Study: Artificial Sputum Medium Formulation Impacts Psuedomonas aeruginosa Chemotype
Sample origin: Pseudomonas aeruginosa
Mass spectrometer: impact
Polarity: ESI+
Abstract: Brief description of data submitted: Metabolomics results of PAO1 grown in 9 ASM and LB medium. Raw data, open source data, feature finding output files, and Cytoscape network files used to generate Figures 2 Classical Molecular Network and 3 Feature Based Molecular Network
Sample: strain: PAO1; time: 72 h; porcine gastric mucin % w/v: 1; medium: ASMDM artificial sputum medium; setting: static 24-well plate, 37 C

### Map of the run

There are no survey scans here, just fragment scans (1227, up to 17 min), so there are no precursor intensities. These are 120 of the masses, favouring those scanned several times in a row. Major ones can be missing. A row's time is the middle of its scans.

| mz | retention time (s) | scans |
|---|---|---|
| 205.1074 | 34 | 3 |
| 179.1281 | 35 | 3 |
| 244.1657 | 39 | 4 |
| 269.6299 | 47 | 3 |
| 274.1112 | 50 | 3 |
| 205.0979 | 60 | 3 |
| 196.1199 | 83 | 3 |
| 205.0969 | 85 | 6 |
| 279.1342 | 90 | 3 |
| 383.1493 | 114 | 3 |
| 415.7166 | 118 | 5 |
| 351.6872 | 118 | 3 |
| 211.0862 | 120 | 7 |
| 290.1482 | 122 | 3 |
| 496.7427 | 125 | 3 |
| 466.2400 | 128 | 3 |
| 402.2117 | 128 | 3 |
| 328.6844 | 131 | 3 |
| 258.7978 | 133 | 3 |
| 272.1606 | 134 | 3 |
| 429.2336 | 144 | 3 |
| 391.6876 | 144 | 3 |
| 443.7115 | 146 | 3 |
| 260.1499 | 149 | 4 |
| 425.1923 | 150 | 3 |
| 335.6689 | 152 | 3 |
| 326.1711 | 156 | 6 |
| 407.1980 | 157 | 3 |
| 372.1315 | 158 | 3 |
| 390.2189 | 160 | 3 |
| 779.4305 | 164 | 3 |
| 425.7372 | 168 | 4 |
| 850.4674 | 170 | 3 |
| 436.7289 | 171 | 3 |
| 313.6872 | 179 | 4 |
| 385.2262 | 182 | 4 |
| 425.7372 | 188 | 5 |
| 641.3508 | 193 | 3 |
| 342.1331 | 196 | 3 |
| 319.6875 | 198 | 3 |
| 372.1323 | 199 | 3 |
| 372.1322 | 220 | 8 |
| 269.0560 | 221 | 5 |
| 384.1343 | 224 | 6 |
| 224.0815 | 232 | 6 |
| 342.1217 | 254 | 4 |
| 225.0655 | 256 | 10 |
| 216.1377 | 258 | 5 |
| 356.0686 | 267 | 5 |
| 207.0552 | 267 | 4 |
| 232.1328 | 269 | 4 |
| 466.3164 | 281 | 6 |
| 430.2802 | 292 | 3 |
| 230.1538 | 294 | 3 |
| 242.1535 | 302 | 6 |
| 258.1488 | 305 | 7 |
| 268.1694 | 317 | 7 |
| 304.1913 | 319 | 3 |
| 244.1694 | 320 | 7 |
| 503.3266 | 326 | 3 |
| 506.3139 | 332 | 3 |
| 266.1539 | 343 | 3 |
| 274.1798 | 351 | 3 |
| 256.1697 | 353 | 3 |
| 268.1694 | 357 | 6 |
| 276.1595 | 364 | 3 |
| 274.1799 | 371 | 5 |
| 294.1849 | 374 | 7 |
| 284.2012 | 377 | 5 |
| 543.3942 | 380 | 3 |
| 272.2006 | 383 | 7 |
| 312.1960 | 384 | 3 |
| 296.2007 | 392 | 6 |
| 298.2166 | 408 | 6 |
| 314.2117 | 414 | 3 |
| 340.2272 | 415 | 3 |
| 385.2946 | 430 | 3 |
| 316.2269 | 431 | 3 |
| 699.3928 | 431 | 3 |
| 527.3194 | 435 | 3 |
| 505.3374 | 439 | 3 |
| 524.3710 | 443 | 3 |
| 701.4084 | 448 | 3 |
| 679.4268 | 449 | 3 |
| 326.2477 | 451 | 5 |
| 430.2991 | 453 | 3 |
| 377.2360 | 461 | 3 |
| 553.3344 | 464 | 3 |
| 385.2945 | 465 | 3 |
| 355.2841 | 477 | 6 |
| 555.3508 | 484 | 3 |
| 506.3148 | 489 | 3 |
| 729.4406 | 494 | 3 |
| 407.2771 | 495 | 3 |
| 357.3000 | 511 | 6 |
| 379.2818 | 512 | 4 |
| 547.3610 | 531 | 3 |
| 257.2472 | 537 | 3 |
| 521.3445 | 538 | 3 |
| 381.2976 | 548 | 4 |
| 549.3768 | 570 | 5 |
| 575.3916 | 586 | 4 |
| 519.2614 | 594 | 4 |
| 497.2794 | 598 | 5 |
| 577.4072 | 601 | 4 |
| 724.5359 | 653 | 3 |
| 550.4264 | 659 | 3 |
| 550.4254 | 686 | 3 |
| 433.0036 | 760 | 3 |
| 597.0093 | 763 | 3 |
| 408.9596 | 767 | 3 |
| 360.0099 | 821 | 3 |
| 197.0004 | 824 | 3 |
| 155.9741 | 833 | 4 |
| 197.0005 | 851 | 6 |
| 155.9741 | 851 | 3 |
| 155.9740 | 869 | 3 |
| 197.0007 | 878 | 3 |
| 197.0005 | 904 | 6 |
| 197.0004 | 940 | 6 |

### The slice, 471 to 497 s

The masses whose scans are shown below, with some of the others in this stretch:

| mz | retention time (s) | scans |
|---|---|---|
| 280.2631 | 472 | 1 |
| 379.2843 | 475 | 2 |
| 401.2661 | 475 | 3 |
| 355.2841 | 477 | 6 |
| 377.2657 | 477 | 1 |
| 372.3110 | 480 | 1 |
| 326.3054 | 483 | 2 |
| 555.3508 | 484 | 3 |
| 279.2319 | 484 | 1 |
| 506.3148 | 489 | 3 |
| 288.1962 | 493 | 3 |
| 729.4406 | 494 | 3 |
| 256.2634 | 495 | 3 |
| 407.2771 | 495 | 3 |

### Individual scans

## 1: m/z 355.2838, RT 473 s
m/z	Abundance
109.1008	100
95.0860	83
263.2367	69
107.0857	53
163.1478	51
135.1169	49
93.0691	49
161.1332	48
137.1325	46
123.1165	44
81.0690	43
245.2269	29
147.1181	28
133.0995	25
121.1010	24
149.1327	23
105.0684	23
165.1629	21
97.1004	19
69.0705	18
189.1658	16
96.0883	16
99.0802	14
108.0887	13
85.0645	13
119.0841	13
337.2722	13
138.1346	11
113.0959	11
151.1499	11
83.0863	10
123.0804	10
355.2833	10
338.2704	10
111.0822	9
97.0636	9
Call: Ion C21H39O4+, likely [M+H]+ of C21H38O4; structure open. Class: Fatty Acyls.
Peak assignments:
  69.0705 = C5H9+
  81.0690 = C6H9+
  83.0863 = C6H11+
  85.0645 = C5H9O+
  93.0691 = C7H9+
  95.0860 = C7H11+
  97.1004 = C7H13+
  99.0802 = C6H11O+
  107.0857 = C8H11+
  109.1008 = C8H13+
  113.0959 = C7H13O+
  121.1010 = C9H13+
  123.0804 = C8H11O+
  123.1165 = C9H15+
  135.1169 = C10H15+
  137.1325 = C10H17+
  149.1327 = C11H17+
  161.1332 = C12H17+
  163.1478 = C12H19+
  165.1629 = C12H21+
  245.2269 = C18H29+
  263.2367 = C18H31O+
  337.2722 = C21H37O3+
  355.2833 = C21H39O4+ precursor

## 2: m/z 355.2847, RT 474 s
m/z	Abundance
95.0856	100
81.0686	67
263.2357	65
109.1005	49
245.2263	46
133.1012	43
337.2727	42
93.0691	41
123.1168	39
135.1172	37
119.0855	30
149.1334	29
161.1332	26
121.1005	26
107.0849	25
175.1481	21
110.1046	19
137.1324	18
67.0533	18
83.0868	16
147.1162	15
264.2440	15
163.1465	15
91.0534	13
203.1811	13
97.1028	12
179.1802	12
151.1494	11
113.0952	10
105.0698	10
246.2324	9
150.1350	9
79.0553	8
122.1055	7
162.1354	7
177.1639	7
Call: Ion C21H39O4+, likely [M+H]+ of C21H38O4; structure open.
Peak assignments:
  67.0533 = C5H7+
  91.0534 = C7H7+
  93.0691 = C7H9+
  95.0856 = C7H11+
  105.0698 = C8H9+
  107.0849 = C8H11+
  109.1005 = C8H13+
  113.0952 = C7H13O+
  119.0855 = C9H11+
  121.1005 = C9H13+
  123.1168 = C9H15+
  133.1012 = C10H13+
  135.1172 = C10H15+
  137.1324 = C10H17+
  147.1162 = C11H15+
  161.1332 = C12H17+
  175.1481 = C13H19+
  177.1639 = C13H21+
  245.2263 = C18H29+
  263.2357 = C18H31O+
  337.2727 = C21H37O3+

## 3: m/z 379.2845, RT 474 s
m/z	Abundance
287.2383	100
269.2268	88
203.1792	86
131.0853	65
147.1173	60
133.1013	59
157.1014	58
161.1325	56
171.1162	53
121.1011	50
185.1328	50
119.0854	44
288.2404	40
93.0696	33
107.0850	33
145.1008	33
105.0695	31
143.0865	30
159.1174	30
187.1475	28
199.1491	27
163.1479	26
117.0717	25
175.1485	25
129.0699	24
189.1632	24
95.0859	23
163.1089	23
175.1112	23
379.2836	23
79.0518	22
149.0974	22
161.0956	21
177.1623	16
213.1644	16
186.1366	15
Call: Composition C23H39O4+; not identified further.
Peak assignments:
  93.0696 = C7H9+
  95.0859 = C7H11+
  105.0695 = C8H9+
  107.0850 = C8H11+
  119.0854 = C9H11+
  121.1011 = C9H13+
  129.0699 = C10H9+
  131.0853 = C10H11+
  133.1013 = C10H13+
  145.1008 = C11H13+
  147.1173 = C11H15+
  157.1014 = C12H13+
  159.1174 = C12H15+
  161.0956 = C11H13O+
  161.1325 = C12H17+
  163.1479 = C12H19+
  171.1162 = C13H15+
  175.1112 = C12H15O+
  175.1485 = C13H19+
  185.1328 = C14H17+
  187.1475 = C14H19+
  189.1632 = C14H21+
  203.1792 = C15H23+
  269.2268 = C20H29+
  379.2836 = C23H39O4+ precursor

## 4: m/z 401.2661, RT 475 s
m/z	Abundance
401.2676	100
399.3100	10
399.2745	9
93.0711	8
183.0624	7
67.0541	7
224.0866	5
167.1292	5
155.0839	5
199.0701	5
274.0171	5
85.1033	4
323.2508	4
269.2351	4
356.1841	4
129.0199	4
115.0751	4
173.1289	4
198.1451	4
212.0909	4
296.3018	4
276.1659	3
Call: Tentative composition C23H38NaO4+. This scan alone may not settle the call.

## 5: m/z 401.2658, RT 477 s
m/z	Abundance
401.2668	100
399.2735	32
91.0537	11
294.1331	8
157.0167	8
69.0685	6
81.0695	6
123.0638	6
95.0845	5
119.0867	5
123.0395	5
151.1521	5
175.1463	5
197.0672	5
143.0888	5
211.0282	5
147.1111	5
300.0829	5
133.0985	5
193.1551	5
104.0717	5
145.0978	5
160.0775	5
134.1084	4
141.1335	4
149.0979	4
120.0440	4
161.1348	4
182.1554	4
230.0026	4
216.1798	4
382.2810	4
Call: Tentative composition C23H38NaO4+.

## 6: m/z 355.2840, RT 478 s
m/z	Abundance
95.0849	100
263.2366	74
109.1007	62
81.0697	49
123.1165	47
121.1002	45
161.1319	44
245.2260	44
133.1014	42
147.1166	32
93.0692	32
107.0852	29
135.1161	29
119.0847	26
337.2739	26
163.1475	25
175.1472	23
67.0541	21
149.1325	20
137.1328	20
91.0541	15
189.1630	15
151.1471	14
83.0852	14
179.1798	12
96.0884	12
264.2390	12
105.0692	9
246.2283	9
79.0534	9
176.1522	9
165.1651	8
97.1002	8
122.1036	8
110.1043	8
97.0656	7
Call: Ion C21H39O4+, likely [M+H]+ of C21H38O4; structure open.
Peak assignments:
  67.0541 = C5H7+
  79.0534 = C6H7+
  81.0697 = C6H9+
  83.0852 = C6H11+
  91.0541 = C7H7+
  93.0692 = C7H9+
  95.0849 = C7H11+
  97.0656 = C6H9O+
  97.1002 = C7H13+
  105.0692 = C8H9+
  107.0852 = C8H11+
  109.1007 = C8H13+
  119.0847 = C9H11+
  121.1002 = C9H13+
  123.1165 = C9H15+
  133.1014 = C10H13+
  135.1161 = C10H15+
  137.1328 = C10H17+
  147.1166 = C11H15+
  149.1325 = C11H17+
  151.1471 = C11H19+
  161.1319 = C12H17+
  163.1475 = C12H19+
  175.1472 = C13H19+
  179.1798 = C13H23+
  189.1630 = C14H21+
  245.2260 = C18H29+
  263.2366 = C18H31O+
  337.2739 = C21H37O3+

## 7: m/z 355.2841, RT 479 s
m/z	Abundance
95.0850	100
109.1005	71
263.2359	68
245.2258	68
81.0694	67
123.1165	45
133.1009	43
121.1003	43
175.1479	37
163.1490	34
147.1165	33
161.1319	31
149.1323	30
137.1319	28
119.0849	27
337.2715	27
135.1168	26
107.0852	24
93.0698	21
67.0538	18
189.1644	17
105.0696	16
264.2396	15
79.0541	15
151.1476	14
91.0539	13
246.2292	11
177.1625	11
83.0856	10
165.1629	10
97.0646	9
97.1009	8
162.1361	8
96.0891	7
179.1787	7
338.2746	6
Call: Ion C21H39O4+, likely [M+H]+ of C21H38O4; structure open.
Peak assignments:
  67.0538 = C5H7+
  79.0541 = C6H7+
  81.0694 = C6H9+
  83.0856 = C6H11+
  91.0539 = C7H7+
  93.0698 = C7H9+
  95.0850 = C7H11+
  97.0646 = C6H9O+
  97.1009 = C7H13+
  105.0696 = C8H9+
  107.0852 = C8H11+
  109.1005 = C8H13+
  119.0849 = C9H11+
  121.1003 = C9H13+
  123.1165 = C9H15+
  133.1009 = C10H13+
  135.1168 = C10H15+
  137.1319 = C10H17+
  147.1165 = C11H15+
  149.1323 = C11H17+
  151.1476 = C11H19+
  161.1319 = C12H17+
  165.1629 = C12H21+
  175.1479 = C13H19+
  177.1625 = C13H21+
  179.1787 = C13H23+
  189.1644 = C14H21+
  245.2258 = C18H29+
  263.2359 = C18H31O+

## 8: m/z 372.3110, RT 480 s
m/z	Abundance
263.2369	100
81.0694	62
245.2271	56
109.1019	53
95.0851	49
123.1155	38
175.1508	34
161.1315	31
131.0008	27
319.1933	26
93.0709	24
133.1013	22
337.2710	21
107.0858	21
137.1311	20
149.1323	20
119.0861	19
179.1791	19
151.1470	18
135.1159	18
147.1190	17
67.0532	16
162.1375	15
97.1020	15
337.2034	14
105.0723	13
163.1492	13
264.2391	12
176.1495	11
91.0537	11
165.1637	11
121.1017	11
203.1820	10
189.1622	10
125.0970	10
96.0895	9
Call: Elutes with scan 1, and together they fit one molecule, C21H38O4, as [M+H]+ there and [M+NH4]+ here. The ion is then C21H42NO4+.
Peak assignments:
  67.0532 = C5H7+
  81.0694 = C6H9+
  91.0537 = C7H7+
  95.0851 = C7H11+
  97.1020 = C7H13+
  107.0858 = C8H11+
  109.1019 = C8H13+
  119.0861 = C9H11+
  121.1017 = C9H13+
  133.1013 = C10H13+
  135.1159 = C10H15+
  149.1323 = C11H17+
  151.1470 = C11H19+
  161.1315 = C12H17+
  165.1637 = C12H21+
  179.1791 = C13H23+
  245.2271 = C18H29+
  263.2369 = C18H31O+

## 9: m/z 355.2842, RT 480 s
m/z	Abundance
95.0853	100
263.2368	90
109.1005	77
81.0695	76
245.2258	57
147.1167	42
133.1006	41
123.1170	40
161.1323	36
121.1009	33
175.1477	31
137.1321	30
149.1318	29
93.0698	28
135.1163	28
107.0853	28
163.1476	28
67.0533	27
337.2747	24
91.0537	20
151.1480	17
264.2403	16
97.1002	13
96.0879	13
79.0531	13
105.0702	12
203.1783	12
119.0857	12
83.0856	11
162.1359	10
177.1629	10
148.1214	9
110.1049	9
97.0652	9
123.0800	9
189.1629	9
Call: Ion C21H39O4+, likely [M+H]+ of C21H38O4; structure open.
Peak assignments:
  67.0533 = C5H7+
  79.0531 = C6H7+
  81.0695 = C6H9+
  83.0856 = C6H11+
  91.0537 = C7H7+
  93.0698 = C7H9+
  95.0853 = C7H11+
  97.0652 = C6H9O+
  97.1002 = C7H13+
  105.0702 = C8H9+
  107.0853 = C8H11+
  109.1005 = C8H13+
  119.0857 = C9H11+
  121.1009 = C9H13+
  123.0800 = C8H11O+
  123.1170 = C9H15+
  133.1006 = C10H13+
  135.1163 = C10H15+
  137.1321 = C10H17+
  147.1167 = C11H15+
  149.1318 = C11H17+
  151.1480 = C11H19+
  161.1323 = C12H17+
  163.1476 = C12H19+
  175.1477 = C13H19+
  177.1629 = C13H21+
  189.1629 = C14H21+
  245.2258 = C18H29+
  263.2368 = C18H31O+
  337.2747 = C21H37O3+

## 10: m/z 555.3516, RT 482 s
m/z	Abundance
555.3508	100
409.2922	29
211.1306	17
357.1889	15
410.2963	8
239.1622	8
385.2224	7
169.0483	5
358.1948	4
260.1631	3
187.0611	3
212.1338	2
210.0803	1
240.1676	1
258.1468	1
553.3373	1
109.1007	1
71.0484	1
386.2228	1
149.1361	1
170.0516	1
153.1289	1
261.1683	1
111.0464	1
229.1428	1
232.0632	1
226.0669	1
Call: [M+Na]+ of C28H52O9; a weak lead is CCCCCCCCCC(CC(=O)O)OC(=O)CC(CCCCCCC)OC1OC(C)C(O)C(O)C1O or something close to it. Class: Fatty Acyls.
Peak assignments:
  169.0483 = C8H9O4+
  211.1306 = C10H20NaO3+
  239.1622 = C12H24NaO3+
  385.2224 = C20H33O7+
  409.2922 = C22H42NaO5+
  555.3508 = C28H52NaO9+ precursor
Ranked candidates for C28H52O9 [M+Na]+:
  CCCCCCCCCC(CC(=O)O)OC(=O)CC(CCCCCCC)OC1OC(C)C(O)C(O)C1O 40%
  CCCCCCCCCC(CC(=O)OC(CCCCCCC)CC(=O)O)OC1OC(C)C(O)C(O)C1O 15%
  other 45%

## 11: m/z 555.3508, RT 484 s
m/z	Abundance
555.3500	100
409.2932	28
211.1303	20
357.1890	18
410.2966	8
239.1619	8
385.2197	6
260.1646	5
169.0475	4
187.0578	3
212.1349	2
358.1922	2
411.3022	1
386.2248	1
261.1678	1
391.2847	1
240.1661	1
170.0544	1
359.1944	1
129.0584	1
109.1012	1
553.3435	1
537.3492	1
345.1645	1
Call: [M+Na]+ of C28H52O9; a weak lead is CCCCCCCCCC(CC(=O)O)OC(=O)CC(CCCCCCC)OC1OC(C)C(O)C(O)C1O or something close to it.
Peak assignments:
  169.0475 = C6H10NaO4+
  187.0578 = C6H12NaO5+
  211.1303 = C10H20NaO3+
  239.1619 = C12H24NaO3+
  385.2197 = C18H34NaO7+
Ranked candidates for C28H52O9 [M+Na]+:
  CCCCCCCCCC(CC(=O)O)OC(=O)CC(CCCCCCC)OC1OC(C)C(O)C(O)C1O 40%
  CCCCCCCCCC(CC(=O)OC(CCCCCCC)CC(=O)O)OC1OC(C)C(O)C(O)C1O 15%
  other 45%

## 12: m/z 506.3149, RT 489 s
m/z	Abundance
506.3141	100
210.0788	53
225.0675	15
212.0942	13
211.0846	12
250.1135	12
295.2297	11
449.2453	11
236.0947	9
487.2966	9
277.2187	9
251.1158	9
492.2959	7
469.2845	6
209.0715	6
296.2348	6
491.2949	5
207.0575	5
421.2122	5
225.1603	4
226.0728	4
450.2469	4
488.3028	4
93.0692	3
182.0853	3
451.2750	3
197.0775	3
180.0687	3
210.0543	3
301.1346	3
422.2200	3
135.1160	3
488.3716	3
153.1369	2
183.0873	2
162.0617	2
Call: Small ions: 93.0692 C7H9+.

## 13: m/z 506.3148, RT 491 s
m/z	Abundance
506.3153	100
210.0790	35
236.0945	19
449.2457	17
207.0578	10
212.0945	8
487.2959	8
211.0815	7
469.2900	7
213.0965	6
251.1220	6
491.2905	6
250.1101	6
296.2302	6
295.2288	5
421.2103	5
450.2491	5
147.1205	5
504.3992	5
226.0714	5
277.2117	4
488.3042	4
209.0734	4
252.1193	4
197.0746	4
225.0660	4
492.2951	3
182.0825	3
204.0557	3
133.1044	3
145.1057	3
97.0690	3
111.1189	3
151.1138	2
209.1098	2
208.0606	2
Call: Neutral losses: H2O to 488.3042.

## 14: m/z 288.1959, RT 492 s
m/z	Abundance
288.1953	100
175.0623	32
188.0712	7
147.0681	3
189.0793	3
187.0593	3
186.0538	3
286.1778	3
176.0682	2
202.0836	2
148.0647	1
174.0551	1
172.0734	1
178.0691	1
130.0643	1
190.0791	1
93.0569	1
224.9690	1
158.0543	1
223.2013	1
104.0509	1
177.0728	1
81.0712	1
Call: Composition C18H26NO2+; not identified further. Class: Quinolines and derivatives. This scan alone may not settle the call.
Peak assignments:
  147.0681 = C9H9NO+•
  174.0551 = C10H8NO2+
  175.0623 = C10H9NO2+•
  188.0712 = C11H10NO2+
  288.1953 = C18H26NO2+ precursor

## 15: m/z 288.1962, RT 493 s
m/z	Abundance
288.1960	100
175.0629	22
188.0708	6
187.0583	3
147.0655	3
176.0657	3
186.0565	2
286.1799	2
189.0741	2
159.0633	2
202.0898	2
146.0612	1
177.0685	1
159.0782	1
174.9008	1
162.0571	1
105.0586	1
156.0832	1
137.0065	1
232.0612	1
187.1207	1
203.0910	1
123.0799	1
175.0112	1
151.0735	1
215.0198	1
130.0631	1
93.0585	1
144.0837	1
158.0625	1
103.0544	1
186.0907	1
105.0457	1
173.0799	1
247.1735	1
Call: Composition C18H26NO2+; not identified further. This scan alone may not settle the call.
Peak assignments:
  175.0629 = C10H9NO2+•
  188.0708 = C11H10NO2+
  288.1960 = C18H26NO2+ precursor

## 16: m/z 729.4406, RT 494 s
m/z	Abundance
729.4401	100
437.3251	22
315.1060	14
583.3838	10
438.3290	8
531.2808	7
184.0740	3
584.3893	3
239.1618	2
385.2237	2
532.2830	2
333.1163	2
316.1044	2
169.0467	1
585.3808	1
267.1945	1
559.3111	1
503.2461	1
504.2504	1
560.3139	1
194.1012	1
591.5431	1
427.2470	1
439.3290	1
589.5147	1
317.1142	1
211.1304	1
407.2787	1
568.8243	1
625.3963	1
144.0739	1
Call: Ion C36H66NaO13+, likely [M+Na]+ of C36H66O13; structure open.
Peak assignments:
  169.0467 = C6H10NaO4+
  239.1618 = C12H24NaO3+
  267.1945 = C16H27O3+
  437.3251 = C26H45O5+
  531.2808 = C26H43O11+
  559.3111 = C28H47O11+
  583.3838 = C32H55O9+
  729.4401 = C36H66NaO13+ precursor
Ranked candidates for C36H66O13 [M+Na]+:
  CCCCCCCCCC(CC(=O)O)OC(=O)CC(CCCCCCCCC)OC1OC(C)C(O)C(O)C1OC1OC(C)C(O)C(O)C1O 48%
  other 52%

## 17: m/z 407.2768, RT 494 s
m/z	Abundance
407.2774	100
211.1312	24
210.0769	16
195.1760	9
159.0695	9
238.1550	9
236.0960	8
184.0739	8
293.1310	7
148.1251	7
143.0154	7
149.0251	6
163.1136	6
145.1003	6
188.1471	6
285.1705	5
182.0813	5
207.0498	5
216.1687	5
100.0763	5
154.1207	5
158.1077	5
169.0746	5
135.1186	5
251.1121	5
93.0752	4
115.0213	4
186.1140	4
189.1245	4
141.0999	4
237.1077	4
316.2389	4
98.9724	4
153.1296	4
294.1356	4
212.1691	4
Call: Small ions: 145.1003 C11H13+.

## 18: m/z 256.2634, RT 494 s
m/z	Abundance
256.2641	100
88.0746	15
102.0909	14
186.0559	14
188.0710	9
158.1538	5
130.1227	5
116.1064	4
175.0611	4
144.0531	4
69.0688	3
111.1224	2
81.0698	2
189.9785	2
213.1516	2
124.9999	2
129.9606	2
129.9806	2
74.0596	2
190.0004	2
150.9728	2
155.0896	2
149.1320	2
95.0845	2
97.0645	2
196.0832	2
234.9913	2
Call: Ion C16H34NO+, likely [M+H]+ of C16H33NO; structure open.

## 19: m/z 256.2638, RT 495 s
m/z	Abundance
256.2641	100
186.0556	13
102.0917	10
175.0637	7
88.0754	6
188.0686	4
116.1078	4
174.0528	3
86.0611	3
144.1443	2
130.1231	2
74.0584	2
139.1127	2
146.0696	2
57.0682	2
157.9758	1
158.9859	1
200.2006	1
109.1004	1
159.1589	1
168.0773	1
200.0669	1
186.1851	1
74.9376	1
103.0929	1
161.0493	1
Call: Composition C16H34NO+; not identified further. This scan alone may not settle the call.

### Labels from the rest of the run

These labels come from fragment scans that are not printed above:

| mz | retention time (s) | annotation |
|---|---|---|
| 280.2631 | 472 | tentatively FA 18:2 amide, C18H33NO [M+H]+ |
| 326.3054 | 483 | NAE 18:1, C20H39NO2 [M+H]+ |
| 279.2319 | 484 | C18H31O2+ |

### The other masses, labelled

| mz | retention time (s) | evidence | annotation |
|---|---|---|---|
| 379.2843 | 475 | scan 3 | C23H39O4+ |
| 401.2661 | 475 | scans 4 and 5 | tentatively C23H38NaO4+ |
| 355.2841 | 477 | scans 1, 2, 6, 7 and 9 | probably C21H38O4 [M+H]+ |
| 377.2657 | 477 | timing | probably [M+Na]+ of the molecule that gives 355.2841 (C21H38O4) |
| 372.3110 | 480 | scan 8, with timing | probably [M+NH4]+ of the molecule that gives 355.2841 (C21H38O4) |
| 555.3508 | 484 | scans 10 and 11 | tentatively CCCCCCCCCC(CC(=O)O)OC(=O)CC(CCCCCCC)OC1OC(C)C(O)C(O)C1O or an isomer, C28H52O9 [M+Na]+ |
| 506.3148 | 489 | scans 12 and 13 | unassigned |
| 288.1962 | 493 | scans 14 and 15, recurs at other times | probably C18H26NO2+ (perhaps background, or a peak's tail) |
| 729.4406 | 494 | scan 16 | probably C36H66O13 [M+Na]+ |
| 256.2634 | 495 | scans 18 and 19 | probably C16H33NO [M+H]+ |
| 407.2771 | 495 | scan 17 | unassigned |

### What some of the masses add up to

- At 477 s, 3 masses probably come from one molecule, C21H38O4: 355.2841 [M+H]+, 377.2657 [M+Na]+ and 372.3110 [M+NH4]+.